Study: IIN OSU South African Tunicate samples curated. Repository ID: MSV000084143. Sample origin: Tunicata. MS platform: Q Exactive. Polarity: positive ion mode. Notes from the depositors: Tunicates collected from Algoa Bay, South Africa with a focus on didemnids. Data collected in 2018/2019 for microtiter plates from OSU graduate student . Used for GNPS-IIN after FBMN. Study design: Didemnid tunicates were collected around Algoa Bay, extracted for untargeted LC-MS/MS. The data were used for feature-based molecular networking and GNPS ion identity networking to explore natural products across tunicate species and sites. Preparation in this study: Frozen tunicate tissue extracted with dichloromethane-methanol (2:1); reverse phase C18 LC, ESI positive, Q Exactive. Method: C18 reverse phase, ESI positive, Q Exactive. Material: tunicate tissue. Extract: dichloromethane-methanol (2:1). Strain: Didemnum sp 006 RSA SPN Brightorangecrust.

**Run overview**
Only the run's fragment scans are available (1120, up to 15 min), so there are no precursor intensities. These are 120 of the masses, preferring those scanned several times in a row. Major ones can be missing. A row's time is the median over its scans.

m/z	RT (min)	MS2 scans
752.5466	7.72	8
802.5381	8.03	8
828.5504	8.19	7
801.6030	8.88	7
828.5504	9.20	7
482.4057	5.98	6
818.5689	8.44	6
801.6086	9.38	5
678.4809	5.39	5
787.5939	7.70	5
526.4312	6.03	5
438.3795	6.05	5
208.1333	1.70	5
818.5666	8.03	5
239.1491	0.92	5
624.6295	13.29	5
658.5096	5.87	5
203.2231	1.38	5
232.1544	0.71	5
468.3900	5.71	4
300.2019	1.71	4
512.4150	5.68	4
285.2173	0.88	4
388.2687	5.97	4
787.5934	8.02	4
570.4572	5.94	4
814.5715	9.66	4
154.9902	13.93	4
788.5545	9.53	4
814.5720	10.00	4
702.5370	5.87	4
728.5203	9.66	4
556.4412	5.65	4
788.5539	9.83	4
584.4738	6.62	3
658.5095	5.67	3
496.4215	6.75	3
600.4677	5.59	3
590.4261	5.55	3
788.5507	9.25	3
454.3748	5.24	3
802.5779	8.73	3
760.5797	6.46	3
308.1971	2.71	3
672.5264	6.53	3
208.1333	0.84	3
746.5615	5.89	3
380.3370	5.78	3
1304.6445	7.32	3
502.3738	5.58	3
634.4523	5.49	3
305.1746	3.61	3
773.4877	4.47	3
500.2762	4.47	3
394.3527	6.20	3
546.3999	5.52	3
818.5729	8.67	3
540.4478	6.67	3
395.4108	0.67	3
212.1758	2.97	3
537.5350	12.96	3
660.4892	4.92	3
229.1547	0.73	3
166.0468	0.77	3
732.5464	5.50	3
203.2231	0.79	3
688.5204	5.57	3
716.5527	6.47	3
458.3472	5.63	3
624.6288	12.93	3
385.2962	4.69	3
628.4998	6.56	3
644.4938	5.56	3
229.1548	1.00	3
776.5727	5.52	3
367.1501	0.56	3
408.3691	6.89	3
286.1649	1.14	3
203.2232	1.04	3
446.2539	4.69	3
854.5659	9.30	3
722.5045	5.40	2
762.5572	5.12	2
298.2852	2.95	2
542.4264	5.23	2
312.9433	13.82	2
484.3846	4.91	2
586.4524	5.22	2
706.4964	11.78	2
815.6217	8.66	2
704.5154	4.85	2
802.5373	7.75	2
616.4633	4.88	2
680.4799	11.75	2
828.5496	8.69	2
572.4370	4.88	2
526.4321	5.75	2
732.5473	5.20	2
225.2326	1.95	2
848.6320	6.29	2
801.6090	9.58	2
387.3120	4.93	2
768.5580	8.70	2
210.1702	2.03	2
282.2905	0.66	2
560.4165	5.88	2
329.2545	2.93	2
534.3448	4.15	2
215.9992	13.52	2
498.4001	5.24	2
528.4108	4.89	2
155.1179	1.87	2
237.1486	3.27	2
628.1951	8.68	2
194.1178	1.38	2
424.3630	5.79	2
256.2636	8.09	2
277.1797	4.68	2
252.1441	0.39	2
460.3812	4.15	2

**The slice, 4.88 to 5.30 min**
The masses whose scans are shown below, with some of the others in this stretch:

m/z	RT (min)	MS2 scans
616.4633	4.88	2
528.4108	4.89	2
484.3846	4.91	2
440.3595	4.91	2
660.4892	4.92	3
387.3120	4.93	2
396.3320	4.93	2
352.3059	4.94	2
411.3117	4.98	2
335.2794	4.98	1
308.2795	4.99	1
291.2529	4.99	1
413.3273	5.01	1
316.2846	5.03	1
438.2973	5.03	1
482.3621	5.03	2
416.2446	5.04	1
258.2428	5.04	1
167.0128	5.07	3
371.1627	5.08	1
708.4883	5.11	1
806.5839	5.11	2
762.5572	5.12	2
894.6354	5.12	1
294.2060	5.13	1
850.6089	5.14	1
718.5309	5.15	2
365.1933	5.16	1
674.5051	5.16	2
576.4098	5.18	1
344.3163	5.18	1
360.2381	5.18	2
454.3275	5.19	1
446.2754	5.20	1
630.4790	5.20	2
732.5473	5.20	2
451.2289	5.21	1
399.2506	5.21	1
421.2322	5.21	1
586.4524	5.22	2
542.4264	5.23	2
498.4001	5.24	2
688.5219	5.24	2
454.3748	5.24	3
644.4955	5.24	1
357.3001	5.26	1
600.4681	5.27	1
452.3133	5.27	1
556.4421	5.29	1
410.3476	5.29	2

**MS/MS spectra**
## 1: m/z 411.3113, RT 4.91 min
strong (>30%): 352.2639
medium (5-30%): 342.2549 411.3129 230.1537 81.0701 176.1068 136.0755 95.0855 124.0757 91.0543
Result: Ion formula probably C25H39N4O+.
Peak assignments:
- 411.3129 = C25H39N4O+ precursor
- 352.2639 = C24H34NO+ (CH5N3 lost)
- 342.2549 = C21H32N3O+ (C4H7N lost)
- 230.1537 = C15H20NO+
- 176.1068 = C11H14NO+
- 136.0755 = C8H10NO+
- 124.0757 = C7H10NO+
- 95.0855 = C7H11+
- 91.0543 = C7H7+
- 81.0701 = C6H9+

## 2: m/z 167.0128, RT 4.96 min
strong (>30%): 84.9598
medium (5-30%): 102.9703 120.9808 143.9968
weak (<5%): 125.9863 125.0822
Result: Likely inorganic or metal-containing ion.

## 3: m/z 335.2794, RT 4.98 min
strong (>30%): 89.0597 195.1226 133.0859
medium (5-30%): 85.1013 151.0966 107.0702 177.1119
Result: The ion is C18H39O5+. Likely class: Organooxygen compounds.
Peak assignments:
- 195.1226 = C8H19O5+
- 151.0966 = C6H15O4+
- 107.0702 = C4H11O3+
- 85.1013 = C6H13+

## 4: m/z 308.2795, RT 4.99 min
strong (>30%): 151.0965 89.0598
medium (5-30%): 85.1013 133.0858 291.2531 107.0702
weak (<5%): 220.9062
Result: [M+NH4]+ of C16H34O4; a weak lead is 2-[2-(2-decoxyethoxy)ethoxy]ethanol, CCCCCCCCCCOCCOCCOCCO or something close to it. Likely class: Organooxygen compounds.
Peak assignments:
- 291.2531 = C16H35O4+ (NH3 lost)
- 151.0965 = C6H15O4+
- 107.0702 = C4H11O3+
- 85.1013 = C6H13+

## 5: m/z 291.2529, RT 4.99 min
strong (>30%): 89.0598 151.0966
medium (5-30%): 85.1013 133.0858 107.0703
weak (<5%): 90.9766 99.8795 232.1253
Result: Appears at about the same time as scan 4, and the two masses fit one molecule, C16H34O4, as [M+NH4]+ there and [M+H]+ here. That would make the ion C16H35O4+.
Peak assignments:
- 151.0966 = C6H15O4+
- 107.0703 = C4H11O3+
- 85.1013 = C6H13+

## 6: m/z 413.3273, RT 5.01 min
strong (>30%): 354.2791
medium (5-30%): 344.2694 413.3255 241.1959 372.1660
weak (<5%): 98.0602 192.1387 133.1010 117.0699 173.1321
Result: Candidate ion formulas, none certain: C25H41N4O+, score 0.23.

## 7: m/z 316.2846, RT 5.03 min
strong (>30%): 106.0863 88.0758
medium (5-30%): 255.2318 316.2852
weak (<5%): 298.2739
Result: [M+H]+ of C18H37NO3; probably N,N-bis(2-hydroxyethyl)tetradecanamide, CCCCCCCCCCCCCC(=O)N(CCO)CCO or a near isomer. Likely class: Fatty Acyls.
Peak assignments:
- 316.2852 = C18H38NO3+ precursor
- 298.2739 = C18H36NO2+ (H2O lost)
- 255.2318 = C16H31O2+ (C2H7NO lost)
- 106.0863 = C4H12NO2+
- 88.0758 = C4H10NO+

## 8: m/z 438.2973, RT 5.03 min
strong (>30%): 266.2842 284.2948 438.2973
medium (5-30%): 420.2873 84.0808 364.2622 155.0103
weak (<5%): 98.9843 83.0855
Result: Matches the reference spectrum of LPE O-16:1: C21H44NO6P, ion [M+H]+.
Peak assignments:
- 438.2973 = C21H45NO6P+ precursor
- 420.2873 = C21H43NO5P+ (H2O lost)
- 364.2622 = C18H39NO4P+ (C3H6O2 lost)
- 284.2948 = C18H38NO+
- 266.2842 = C18H36N+
- 155.0103 = C3H8O5P+
- 98.9843 = H4O4P+
- 84.0808 = C5H10N+
- 83.0855 = C6H11+

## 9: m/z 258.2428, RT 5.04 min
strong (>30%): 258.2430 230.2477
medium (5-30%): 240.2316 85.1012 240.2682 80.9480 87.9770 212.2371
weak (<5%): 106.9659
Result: C15H32NO2+; most likely C15H31NO2 as [M+H]+. No structure assigned.
Peak assignments:
- 258.2430 = C15H32NO2+ precursor
- 240.2316 = C15H30NO+ (H2O lost)
- 230.2477 = C14H32NO+ (CO lost)
- 212.2371 = C14H30N+ (CH2O2 lost)
- 85.1012 = C6H13+

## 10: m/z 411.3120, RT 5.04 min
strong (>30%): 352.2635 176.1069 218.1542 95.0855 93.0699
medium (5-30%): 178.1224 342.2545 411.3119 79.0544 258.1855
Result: Ion formula probably C25H39N4O+.
Peak assignments:
- 411.3119 = C25H39N4O+ precursor
- 352.2635 = C24H34NO+ (CH5N3 lost)
- 342.2545 = C21H32N3O+ (C4H7N lost)
- 258.1855 = C17H24NO+
- 218.1542 = C14H20NO+
- 178.1224 = C11H16NO+
- 176.1069 = C11H14NO+
- 95.0855 = C7H11+
- 93.0699 = C7H9+
- 79.0544 = C6H7+

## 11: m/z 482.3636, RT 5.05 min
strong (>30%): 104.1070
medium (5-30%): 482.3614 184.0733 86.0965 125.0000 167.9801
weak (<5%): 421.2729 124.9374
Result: Likely the lipid LPC O-16:0 (C24H52NO6P, [M+H]+).
Peak assignments:
- 482.3614 = C24H53NO6P+ precursor
- 184.0733 = C5H15NO4P+
- 125.0000 = C2H6O4P+
- 104.1070 = C5H14NO+
- 86.0965 = C5H12N+

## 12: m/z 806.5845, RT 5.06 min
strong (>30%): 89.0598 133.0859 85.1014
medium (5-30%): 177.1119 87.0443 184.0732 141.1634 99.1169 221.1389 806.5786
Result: C39H84NO15+; most likely C39H80O15 as [M+NH4]+. No structure assigned.
Structure candidates for C39H80O15 [M+NH4]+, most likely first:
- CCCCCCCCCCCOCCOCCOCCOCCOCCOCCOCCOCCOCCOCCOCCOCCOCCOCCO 0.40
- other 0.60
Peak assignments:
- 806.5786 = C39H84NO15+ precursor
- 221.1389 = C10H21O5+
- 177.1119 = C8H17O4+
- 141.1634 = C10H21+
- 133.0859 = C6H13O3+
- 99.1169 = C7H15+
- 89.0598 = C4H9O2+
- 87.0443 = C4H7O2+
- 85.1014 = C6H13+

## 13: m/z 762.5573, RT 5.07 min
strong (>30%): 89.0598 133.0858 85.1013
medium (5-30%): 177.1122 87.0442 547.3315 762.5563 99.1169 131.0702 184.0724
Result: Ion formula probably C37H80NO14+.
Structure candidates for C37H76O14 [M+NH4]+, most likely first:
- CCCCCCCCCCOCC(C)OCCOCCOCCOCCOCCOCCOCCOCCOCCOCCOCCOCCO (in silico) 0.12
- CCCCCCCCCCCOCCOCCOCCOCCOCCOCCOCCOCCOCCOCCOCCOCCOCCO 0.03
- other 0.85
Peak assignments:
- 762.5563 = C37H80NO14+ precursor
- 547.3315 = C24H51O13+
- 177.1122 = C8H17O4+
- 133.0858 = C6H13O3+
- 131.0702 = C6H11O3+
- 99.1169 = C7H15+
- 89.0598 = C4H9O2+
- 87.0442 = C4H7O2+
- 85.1013 = C6H13+

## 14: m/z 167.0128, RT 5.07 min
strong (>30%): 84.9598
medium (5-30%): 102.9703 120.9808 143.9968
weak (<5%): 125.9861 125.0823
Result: Likely inorganic or metal-containing ion.

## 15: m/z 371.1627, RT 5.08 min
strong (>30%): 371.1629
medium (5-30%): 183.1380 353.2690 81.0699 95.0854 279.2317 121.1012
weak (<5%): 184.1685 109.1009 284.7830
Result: Small ions: 121.1012 C9H13+, 109.1009 C8H13+, 95.0854 C7H11+, 81.0699 C6H9+.

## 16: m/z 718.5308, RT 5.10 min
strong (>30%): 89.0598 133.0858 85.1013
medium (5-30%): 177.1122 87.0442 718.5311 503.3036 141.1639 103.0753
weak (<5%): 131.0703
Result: [M+NH4]+ of C35H72O13; a weak lead is CCCCCCCCCCCOCCOCCOCCOCCOCCOCCOCCOCCOCCOCCOCCOCCO or something close to it. Likely class: Organooxygen compounds.
Peak assignments:
- 718.5311 = C35H76NO13+ precursor
- 503.3036 = C22H47O12+
- 177.1122 = C8H17O4+
- 141.1639 = C10H21+
- 133.0858 = C6H13O3+
- 131.0703 = C6H11O3+
- 103.0753 = C5H11O2+
- 89.0598 = C4H9O2+
- 87.0442 = C4H7O2+
- 85.1013 = C6H13+

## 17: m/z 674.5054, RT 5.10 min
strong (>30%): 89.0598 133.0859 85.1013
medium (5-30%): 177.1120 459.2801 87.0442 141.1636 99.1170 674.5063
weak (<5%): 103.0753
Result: [M+NH4]+ of C33H68O12; a weak lead is CCCCCCCCCCCOCCOCCOCCOCCOCCOCCOCCOCCOCCOCCOCCO or something close to it. Likely class: Organooxygen compounds.
Peak assignments:
- 674.5063 = C33H72NO12+ precursor
- 459.2801 = C20H43O11+
- 177.1120 = C8H17O4+
- 141.1636 = C10H21+
- 133.0859 = C6H13O3+
- 99.1170 = C7H15+
- 89.0598 = C4H9O2+
- 87.0442 = C4H7O2+
- 85.1013 = C6H13+

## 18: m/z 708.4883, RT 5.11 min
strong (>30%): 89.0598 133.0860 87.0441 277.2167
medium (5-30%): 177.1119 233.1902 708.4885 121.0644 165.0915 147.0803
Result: Tentatively Octoxynol-11, CC(C)(C)CC(C)(C)c1ccc(OCCOCCOCCOCCOCCOCCOCCOCCOCCOCCOCCO)cc1 (C36H66O12, [M+NH4]+).
Structure candidates for C36H66O12 [M+NH4]+, most likely first:
- Octoxynol-11, CC(C)(C)CC(C)(C)c1ccc(OCCOCCOCCOCCOCCOCCOCCOCCOCCOCCOCCO)cc1 0.57
- CCCCCCCCc1ccc(OCCOCCOCCOCCOCCOCCOCCOCCOCCOCCOCCO)cc1 0.08
- other 0.35
Peak assignments:
- 708.4885 = C36H70NO12+ precursor
- 277.2167 = C18H29O2+
- 233.1902 = C16H25O+
- 177.1119 = C8H17O4+
- 165.0915 = C10H13O2+
- 147.0803 = C10H11O+
- 133.0860 = C6H13O3+
- 121.0644 = C8H9O+
- 89.0598 = C4H9O2+
- 87.0441 = C4H7O2+

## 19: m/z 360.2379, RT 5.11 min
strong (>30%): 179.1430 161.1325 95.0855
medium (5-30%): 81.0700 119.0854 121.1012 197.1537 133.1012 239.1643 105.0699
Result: C18H34NO6+; most likely C18H30O6 as [M+NH4]+. No structure assigned.
Peak assignments:
- 239.1643 = C14H23O3+
- 197.1537 = C12H21O2+
- 179.1430 = C12H19O+
- 161.1325 = C12H17+
- 133.1012 = C10H13+
- 121.1012 = C9H13+
- 119.0854 = C9H11+
- 105.0699 = C8H9+
- 95.0855 = C7H11+
- 81.0700 = C6H9+

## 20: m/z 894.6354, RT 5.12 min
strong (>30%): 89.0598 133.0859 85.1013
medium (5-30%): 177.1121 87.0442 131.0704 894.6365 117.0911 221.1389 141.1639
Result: [M+NH4]+ of C43H88O17; a weak lead is CCCCCCCCCCCOCCOCCOCCOCCOCCOCCOCCOCCOCCOCCOCCOCCOCCOCCOCCOCCO or something close to it. Likely class: Organooxygen compounds.
Peak assignments:
- 894.6365 = C43H92NO17+ precursor
- 221.1389 = C10H21O5+
- 177.1121 = C8H17O4+
- 141.1639 = C10H21+
- 133.0859 = C6H13O3+
- 131.0704 = C6H11O3+
- 117.0911 = C6H13O2+
- 89.0598 = C4H9O2+
- 87.0442 = C4H7O2+
- 85.1013 = C6H13+

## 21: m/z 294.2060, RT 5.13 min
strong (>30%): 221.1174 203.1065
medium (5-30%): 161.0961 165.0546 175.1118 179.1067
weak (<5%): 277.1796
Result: The ion is C17H28NO3+. Likely class: Benzene and substituted derivatives.
Peak assignments:
- 221.1174 = C13H17O3+ (C4H11N lost)
- 179.1067 = C11H15O2+
- 175.1118 = C12H15O+
- 165.0546 = C9H9O3+
- 161.0961 = C11H13O+

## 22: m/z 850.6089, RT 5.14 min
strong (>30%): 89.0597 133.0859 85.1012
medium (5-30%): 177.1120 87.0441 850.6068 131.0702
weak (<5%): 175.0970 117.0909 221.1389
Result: [M+NH4]+ of C41H84O16; a weak lead is CCCCCCCCCCCOCCOCCOCCOCCOCCOCCOCCOCCOCCOCCOCCOCCOCCOCCOCCO or something close to it. Likely class: Organooxygen compounds.
Structure candidates for C41H84O16 [M+NH4]+, most likely first:
- CCCCCCCCCCCOCCOCCOCCOCCOCCOCCOCCOCCOCCOCCOCCOCCOCCOCCOCCO 0.40
- other 0.60
Peak assignments:
- 850.6068 = C41H88NO16+ precursor
- 177.1120 = C8H17O4+
- 175.0970 = C8H15O4+
- 133.0859 = C6H13O3+
- 131.0702 = C6H11O3+
- 117.0909 = C6H13O2+
- 89.0597 = C4H9O2+
- 87.0441 = C4H7O2+
- 85.1012 = C6H13+

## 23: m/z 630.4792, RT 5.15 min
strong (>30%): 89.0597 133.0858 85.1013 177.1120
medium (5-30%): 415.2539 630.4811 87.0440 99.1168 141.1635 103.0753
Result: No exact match. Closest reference: Polidocanol, CCCCCCCCCCCCOCCOCCOCCOCCOCCOCCOCCOCCOCCO ([M+NH4]+ 600.4681), shifted by +30.0106 (+CH2O). Likely C31H64O11, observed as [M+NH4]+. Treat the relationship as a lead only.
Peak assignments:
- 630.4811 = C31H68NO11+ precursor
- 415.2539 = C18H39O10+
- 177.1120 = C8H17O4+
- 133.0858 = C6H13O3+
- 103.0753 = C5H11O2+
- 99.1168 = C7H15+
- 89.0597 = C4H9O2+
- 87.0440 = C4H7O2+
- 85.1013 = C6H13+

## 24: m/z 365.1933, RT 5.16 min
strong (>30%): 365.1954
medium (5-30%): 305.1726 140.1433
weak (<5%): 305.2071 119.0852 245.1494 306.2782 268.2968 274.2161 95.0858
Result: Comes out with scan 19, and together they fit one molecule, C18H30O6, as [M+NH4]+ there and [M+Na]+ here. So this ion is probably C18H30NaO6+.
Peak assignments:
- 365.1954 = C18H30NaO6+ precursor
- 305.1726 = C16H26NaO4+ (C2H4O2 lost)
- 119.0852 = C9H11+
- 95.0858 = C7H11+

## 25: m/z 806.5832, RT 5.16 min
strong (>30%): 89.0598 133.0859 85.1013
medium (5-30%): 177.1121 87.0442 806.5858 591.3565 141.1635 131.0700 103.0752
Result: C39H84NO15+; most likely C39H80O15 as [M+NH4]+. No structure assigned. Likely class: Organooxygen compounds.
Peak assignments:
- 806.5858 = C39H84NO15+ precursor
- 591.3565 = C26H55O14+
- 177.1121 = C8H17O4+
- 141.1635 = C10H21+
- 133.0859 = C6H13O3+
- 131.0700 = C6H11O3+
- 103.0752 = C5H11O2+
- 89.0598 = C4H9O2+
- 87.0442 = C4H7O2+
- 85.1013 = C6H13+

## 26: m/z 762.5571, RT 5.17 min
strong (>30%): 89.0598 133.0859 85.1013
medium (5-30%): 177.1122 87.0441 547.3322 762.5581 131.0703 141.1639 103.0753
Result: Ion formula probably C37H80NO14+.
Structure candidates for C37H76O14 [M+NH4]+, most likely first:
- CCCCCCCCCCOCC(C)OCCOCCOCCOCCOCCOCCOCCOCCOCCOCCOCCOCCO (in silico) 0.12
- CCCCCCCCCCCOCCOCCOCCOCCOCCOCCOCCOCCOCCOCCOCCOCCOCCO 0.03
- other 0.85
Peak assignments:
- 762.5581 = C37H80NO14+ precursor
- 547.3322 = C24H51O13+
- 177.1122 = C8H17O4+
- 141.1639 = C10H21+
- 133.0859 = C6H13O3+
- 131.0703 = C6H11O3+
- 103.0753 = C5H11O2+
- 89.0598 = C4H9O2+
- 87.0441 = C4H7O2+
- 85.1013 = C6H13+

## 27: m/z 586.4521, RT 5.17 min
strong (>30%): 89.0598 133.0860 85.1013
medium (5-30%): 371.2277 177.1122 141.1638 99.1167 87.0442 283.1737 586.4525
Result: [M+NH4]+ of C29H60O10; a weak lead is CCCCCCCCCCCOCCOCCOCCOCCOCCOCCOCCOCCOCCO or something close to it. Likely class: Organooxygen compounds.
Peak assignments:
- 586.4525 = C29H64NO10+ precursor
- 371.2277 = C16H35O9+
- 283.1737 = C12H27O7+
- 177.1122 = C8H17O4+
- 141.1638 = C10H21+
- 133.0860 = C6H13O3+
- 99.1167 = C7H15+
- 89.0598 = C4H9O2+
- 87.0442 = C4H7O2+
- 85.1013 = C6H13+

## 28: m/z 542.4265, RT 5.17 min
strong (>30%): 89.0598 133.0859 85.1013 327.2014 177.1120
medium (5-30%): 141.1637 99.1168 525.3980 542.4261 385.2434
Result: C27H60NO9+; most likely C27H56O9 as [M+NH4]+. No structure assigned. Likely class: Organooxygen compounds.
Peak assignments:
- 542.4261 = C27H60NO9+ precursor
- 525.3980 = C27H57O9+ (NH3 lost)
- 385.2434 = C17H37O9+
- 327.2014 = C14H31O8+
- 177.1120 = C8H17O4+
- 141.1637 = C10H21+
- 133.0859 = C6H13O3+
- 99.1168 = C7H15+
- 89.0598 = C4H9O2+
- 85.1013 = C6H13+

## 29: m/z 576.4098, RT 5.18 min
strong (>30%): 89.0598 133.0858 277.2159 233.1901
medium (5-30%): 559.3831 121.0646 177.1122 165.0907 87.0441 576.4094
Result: Tentatively Anapoe-X-114, CC(C)(C)CC(C)(C)c1ccc(OCCOCCOCCOCCOCCOCCOCCOCCO)cc1 (C30H54O9, [M+NH4]+).
Structure candidates for C30H54O9 [M+NH4]+, most likely first:
- Anapoe-X-114, CC(C)(C)CC(C)(C)c1ccc(OCCOCCOCCOCCOCCOCCOCCOCCO)cc1 0.52
- CCCCCCCCc1ccc(OCCOCCOCCOCCOCCOCCOCCOCCO)cc1 0.11
- other 0.37
Peak assignments:
- 576.4094 = C30H58NO9+ precursor
- 559.3831 = C30H55O9+ (NH3 lost)
- 277.2159 = C18H29O2+
- 233.1901 = C16H25O+
- 177.1122 = C8H17O4+
- 165.0907 = C10H13O2+
- 133.0858 = C6H13O3+
- 121.0646 = C8H9O+
- 89.0598 = C4H9O2+
- 87.0441 = C4H7O2+

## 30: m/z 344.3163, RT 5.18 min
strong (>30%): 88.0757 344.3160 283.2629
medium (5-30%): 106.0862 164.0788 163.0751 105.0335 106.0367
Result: [M+H]+ of C20H41NO3; a weak lead is N,N-bis(2-hydroxyethyl)hexadecanamide, CCCCCCCCCCCCCCCC(=O)N(CCO)CCO or something close to it. Likely class: Fatty Acyls.
Peak assignments:
- 344.3160 = C20H42NO3+ precursor
- 283.2629 = C18H35O2+ (C2H7NO lost)
- 106.0862 = C4H12NO2+
- 88.0757 = C4H10NO+

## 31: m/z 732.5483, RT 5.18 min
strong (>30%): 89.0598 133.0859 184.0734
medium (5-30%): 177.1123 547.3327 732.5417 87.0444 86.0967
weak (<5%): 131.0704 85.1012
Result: Small ions: 89.0598 C4H9O2+, 87.0444 C4H7O2+, 86.0967 C5H12N+.

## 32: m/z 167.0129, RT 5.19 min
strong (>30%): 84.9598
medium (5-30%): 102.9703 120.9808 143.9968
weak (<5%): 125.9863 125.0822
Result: Likely inorganic or metal-containing ion.

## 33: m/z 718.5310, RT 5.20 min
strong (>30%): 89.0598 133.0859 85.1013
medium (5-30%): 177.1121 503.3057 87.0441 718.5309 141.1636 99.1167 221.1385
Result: C35H76NO13+; most likely C35H72O13 as [M+NH4]+. No structure assigned. Likely class: Organooxygen compounds.
Structure candidates for C35H72O13 [M+NH4]+, most likely first:
- CCCCCCCCCCCOCCOCCOCCOCCOCCOCCOCCOCCOCCOCCOCCOCCO 0.48
- other 0.52
Peak assignments:
- 718.5309 = C35H76NO13+ precursor
- 503.3057 = C22H47O12+
- 221.1385 = C10H21O5+
- 177.1121 = C8H17O4+
- 141.1636 = C10H21+
- 133.0859 = C6H13O3+
- 99.1167 = C7H15+
- 89.0598 = C4H9O2+
- 87.0441 = C4H7O2+
- 85.1013 = C6H13+

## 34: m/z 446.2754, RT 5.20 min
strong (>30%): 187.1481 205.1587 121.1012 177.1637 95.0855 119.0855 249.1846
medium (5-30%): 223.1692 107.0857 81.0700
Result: C22H40NO8+; most likely C22H36O8 as [M+NH4]+. No structure assigned.
Peak assignments:
- 249.1846 = C16H25O2+
- 223.1692 = C14H23O2+
- 205.1587 = C14H21O+
- 187.1481 = C14H19+
- 177.1637 = C13H21+
- 121.1012 = C9H13+
- 119.0855 = C9H11+
- 107.0857 = C8H11+
- 95.0855 = C7H11+
- 81.0700 = C6H9+

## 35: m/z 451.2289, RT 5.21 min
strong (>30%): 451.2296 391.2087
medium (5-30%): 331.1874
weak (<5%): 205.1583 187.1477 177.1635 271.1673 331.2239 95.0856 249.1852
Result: C22H36NaO8+; most likely C22H36O8 as [M+Na]+. No structure assigned. Another ion of the same compound would help confirm this.
Peak assignments:
- 451.2296 = C22H36NaO8+ precursor
- 391.2087 = C20H32NaO6+ (C2H4O2 lost)
- 331.2239 = C19H32NaO3+
- 331.1874 = C18H28NaO4+
- 271.1673 = C16H24NaO2+
- 249.1852 = C16H25O2+
- 205.1583 = C14H21O+
- 187.1477 = C14H19+
- 177.1635 = C13H21+
- 95.0856 = C7H11+

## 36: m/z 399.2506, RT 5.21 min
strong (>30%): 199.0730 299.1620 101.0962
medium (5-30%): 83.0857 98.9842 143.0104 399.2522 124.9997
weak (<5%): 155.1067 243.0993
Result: C18H39O7P, seen as [M+H]+. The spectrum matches Tri(butoxyethyl)phosphate, CCCCOCCOP(=O)(OCCOCCCC)OCCOCCCC (MSI level 2). Regioisomers cannot be ruled out by MS2.
Peak assignments:
- 399.2522 = C18H40O7P+ precursor
- 299.1620 = C12H28O6P+
- 243.0993 = C8H20O6P+
- 199.0730 = C6H16O5P+
- 143.0104 = C2H8O5P+
- 124.9997 = C2H6O4P+
- 101.0962 = C6H13O+
- 98.9842 = H4O4P+
- 83.0857 = C6H11+

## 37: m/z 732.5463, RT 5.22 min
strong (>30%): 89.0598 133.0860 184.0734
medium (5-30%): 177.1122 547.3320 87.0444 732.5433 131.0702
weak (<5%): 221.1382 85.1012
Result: Small ions: 133.0860 C6H13O3+, 89.0598 C4H9O2+, 87.0444 C4H7O2+.

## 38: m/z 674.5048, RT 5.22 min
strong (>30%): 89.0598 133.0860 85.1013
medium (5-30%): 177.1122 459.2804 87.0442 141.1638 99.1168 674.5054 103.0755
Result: [M+NH4]+ of C33H68O12; a weak lead is CCCCCCCCCCCOCCOCCOCCOCCOCCOCCOCCOCCOCCOCCOCCO or something close to it. Likely class: Organooxygen compounds.
Peak assignments:
- 674.5054 = C33H72NO12+ precursor
- 459.2804 = C20H43O11+
- 177.1122 = C8H17O4+
- 141.1638 = C10H21+
- 133.0860 = C6H13O3+
- 103.0755 = C5H11O2+
- 99.1168 = C7H15+
- 89.0598 = C4H9O2+
- 87.0442 = C4H7O2+
- 85.1013 = C6H13+

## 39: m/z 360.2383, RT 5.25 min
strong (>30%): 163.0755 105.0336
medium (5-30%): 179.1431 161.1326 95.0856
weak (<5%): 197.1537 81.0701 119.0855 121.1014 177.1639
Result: C18H34NO6+; most likely C18H30O6 as [M+NH4]+. No structure assigned. A better scan would help confirm this.
Peak assignments:
- 197.1537 = C12H21O2+
- 179.1431 = C12H19O+
- 163.0755 = C10H11O2+
- 161.1326 = C12H17+
- 121.1014 = C9H13+
- 119.0855 = C9H11+
- 105.0336 = C7H5O+
- 95.0856 = C7H11+
- 81.0701 = C6H9+

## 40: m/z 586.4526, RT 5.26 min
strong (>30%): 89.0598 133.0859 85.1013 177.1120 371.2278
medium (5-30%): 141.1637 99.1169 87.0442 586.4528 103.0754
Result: [M+NH4]+ of C29H60O10; a weak lead is CCCCCCCCCCCOCCOCCOCCOCCOCCOCCOCCOCCOCCO or something close to it.
Peak assignments:
- 586.4528 = C29H64NO10+ precursor
- 371.2278 = C16H35O9+
- 177.1120 = C8H17O4+
- 141.1637 = C10H21+
- 133.0859 = C6H13O3+
- 103.0754 = C5H11O2+
- 99.1169 = C7H15+
- 89.0598 = C4H9O2+
- 87.0442 = C4H7O2+
- 85.1013 = C6H13+

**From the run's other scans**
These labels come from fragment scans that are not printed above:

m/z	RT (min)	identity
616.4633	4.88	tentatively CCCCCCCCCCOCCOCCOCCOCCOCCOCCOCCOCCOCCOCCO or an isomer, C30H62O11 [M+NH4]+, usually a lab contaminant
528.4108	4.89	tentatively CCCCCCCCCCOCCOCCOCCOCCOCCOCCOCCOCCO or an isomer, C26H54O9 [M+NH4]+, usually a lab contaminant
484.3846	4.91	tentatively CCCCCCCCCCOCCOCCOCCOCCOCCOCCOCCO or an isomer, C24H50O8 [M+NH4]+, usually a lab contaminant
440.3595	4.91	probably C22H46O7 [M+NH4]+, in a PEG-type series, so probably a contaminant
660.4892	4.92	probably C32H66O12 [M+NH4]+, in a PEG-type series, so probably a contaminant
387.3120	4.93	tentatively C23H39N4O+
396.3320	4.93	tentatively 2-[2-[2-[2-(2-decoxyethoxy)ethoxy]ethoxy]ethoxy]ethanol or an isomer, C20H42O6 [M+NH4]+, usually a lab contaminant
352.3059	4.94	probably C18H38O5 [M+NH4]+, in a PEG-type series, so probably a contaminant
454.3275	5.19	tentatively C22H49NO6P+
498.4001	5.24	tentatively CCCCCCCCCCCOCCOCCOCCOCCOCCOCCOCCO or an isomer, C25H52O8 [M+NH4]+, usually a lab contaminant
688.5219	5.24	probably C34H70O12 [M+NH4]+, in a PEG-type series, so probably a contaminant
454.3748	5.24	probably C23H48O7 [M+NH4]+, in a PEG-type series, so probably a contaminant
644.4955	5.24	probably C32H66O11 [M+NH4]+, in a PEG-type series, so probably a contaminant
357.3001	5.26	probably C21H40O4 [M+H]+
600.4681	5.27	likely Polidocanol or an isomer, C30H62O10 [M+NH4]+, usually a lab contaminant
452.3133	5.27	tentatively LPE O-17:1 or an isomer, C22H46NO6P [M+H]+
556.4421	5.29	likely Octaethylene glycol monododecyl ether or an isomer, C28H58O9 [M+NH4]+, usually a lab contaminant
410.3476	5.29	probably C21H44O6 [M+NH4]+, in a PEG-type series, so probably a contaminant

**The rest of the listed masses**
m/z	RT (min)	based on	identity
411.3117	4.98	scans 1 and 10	tentatively C25H39N4O+
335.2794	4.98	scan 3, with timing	probably [M+H]+ of the molecule that gives 352.3059 (C18H38O5), in a PEG-type series, so probably a contaminant
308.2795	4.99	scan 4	tentatively 2-[2-(2-decoxyethoxy)ethoxy]ethanol or an isomer, C16H34O4 [M+NH4]+, usually a lab contaminant
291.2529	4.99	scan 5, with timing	probably [M+H]+ of the molecule that gives 308.2795 (tentatively 2-[2-(2-decoxyethoxy)ethoxy]ethanol or an isomer), usually a lab contaminant
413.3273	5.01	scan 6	not assigned
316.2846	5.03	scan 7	likely N,N-bis(2-hydroxyethyl)tetradecanamide or an isomer, C18H37NO3 [M+H]+, usually a lab contaminant
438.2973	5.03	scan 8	putatively LPE O-16:1, C21H44NO6P [M+H]+
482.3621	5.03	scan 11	likely LPC O-16:0, C24H52NO6P [M+H]+
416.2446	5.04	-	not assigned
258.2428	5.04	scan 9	probably C15H31NO2 [M+H]+
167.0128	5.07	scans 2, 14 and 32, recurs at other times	probably an inorganic or metal-containing ion (perhaps background, or a peak's tail)
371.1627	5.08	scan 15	not assigned
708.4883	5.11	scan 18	tentatively Octoxynol-11, C36H66O12 [M+NH4]+, usually a lab contaminant
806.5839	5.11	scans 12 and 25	probably C39H80O15 [M+NH4]+, in a PEG-type series, so probably a contaminant
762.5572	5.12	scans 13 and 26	tentatively C37H80NO14+, in a PEG-type series, so probably a contaminant
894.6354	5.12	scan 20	tentatively CCCCCCCCCCCOCCOCCOCCOCCOCCOCCOCCOCCOCCOCCOCCOCCOCCOCCOCCOCCO or an isomer, C43H88O17 [M+NH4]+, usually a lab contaminant
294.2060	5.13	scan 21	C17H28NO3+
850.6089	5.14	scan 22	tentatively CCCCCCCCCCCOCCOCCOCCOCCOCCOCCOCCOCCOCCOCCOCCOCCOCCOCCOCCO or an isomer, C41H84O16 [M+NH4]+, usually a lab contaminant
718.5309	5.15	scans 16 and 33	tentatively CCCCCCCCCCCOCCOCCOCCOCCOCCOCCOCCOCCOCCOCCOCCOCCO or an isomer, C35H72O13 [M+NH4]+, usually a lab contaminant
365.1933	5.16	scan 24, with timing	probably [M+Na]+ of the molecule that gives 360.2381 (C18H30O6)
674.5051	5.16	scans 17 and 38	tentatively CCCCCCCCCCCOCCOCCOCCOCCOCCOCCOCCOCCOCCOCCOCCO or an isomer, C33H68O12 [M+NH4]+, usually a lab contaminant
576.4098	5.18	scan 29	tentatively Anapoe-X-114, C30H54O9 [M+NH4]+, usually a lab contaminant
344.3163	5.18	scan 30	tentatively N,N-bis(2-hydroxyethyl)hexadecanamide or an isomer, C20H41NO3 [M+H]+, usually a lab contaminant
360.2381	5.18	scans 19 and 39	probably C18H30O6 [M+NH4]+
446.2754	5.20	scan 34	probably C22H36O8 [M+NH4]+
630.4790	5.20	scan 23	probably C31H64O11 [M+NH4]+, in a PEG-type series, so probably a contaminant
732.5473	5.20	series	likely an ethoxylated polymer, one of a series 44.026 Da apart in neutral mass
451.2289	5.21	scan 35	probably C22H36O8 [M+Na]+
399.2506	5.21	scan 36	putatively Tri(butoxyethyl)phosphate, C18H39O7P [M+H]+, usually a lab contaminant
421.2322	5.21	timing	probably [M+Na]+ of the molecule that gives 399.2506 (putatively Tri(butoxyethyl)phosphate), usually a lab contaminant
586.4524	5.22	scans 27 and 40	tentatively CCCCCCCCCCCOCCOCCOCCOCCOCCOCCOCCOCCOCCO or an isomer, C29H60O10 [M+NH4]+, usually a lab contaminant
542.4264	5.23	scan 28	probably C27H56O9 [M+NH4]+, in a PEG-type series, so probably a contaminant

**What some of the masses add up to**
- At 4.94 min, 2 masses probably come from one molecule, C18H38O5, in a PEG-type series, so probably a contaminant: 352.3059 [M+NH4]+ and 335.2794 [M+H]+.
- At 4.99 min, 2 masses probably come from one molecule, tentatively 2-[2-(2-decoxyethoxy)ethoxy]ethanol or an isomer (C16H34O4), usually a lab contaminant: 308.2795 [M+NH4]+ and 291.2529 [M+H]+.
- At 5.18 min, 2 masses probably come from one molecule, C18H30O6: 360.2381 [M+NH4]+ and 365.1933 [M+Na]+.
- At 5.21 min, 2 masses probably come from one molecule, putatively Tri(butoxyethyl)phosphate (C18H39O7P), usually a lab contaminant: 399.2506 [M+H]+ and 421.2322 [M+Na]+.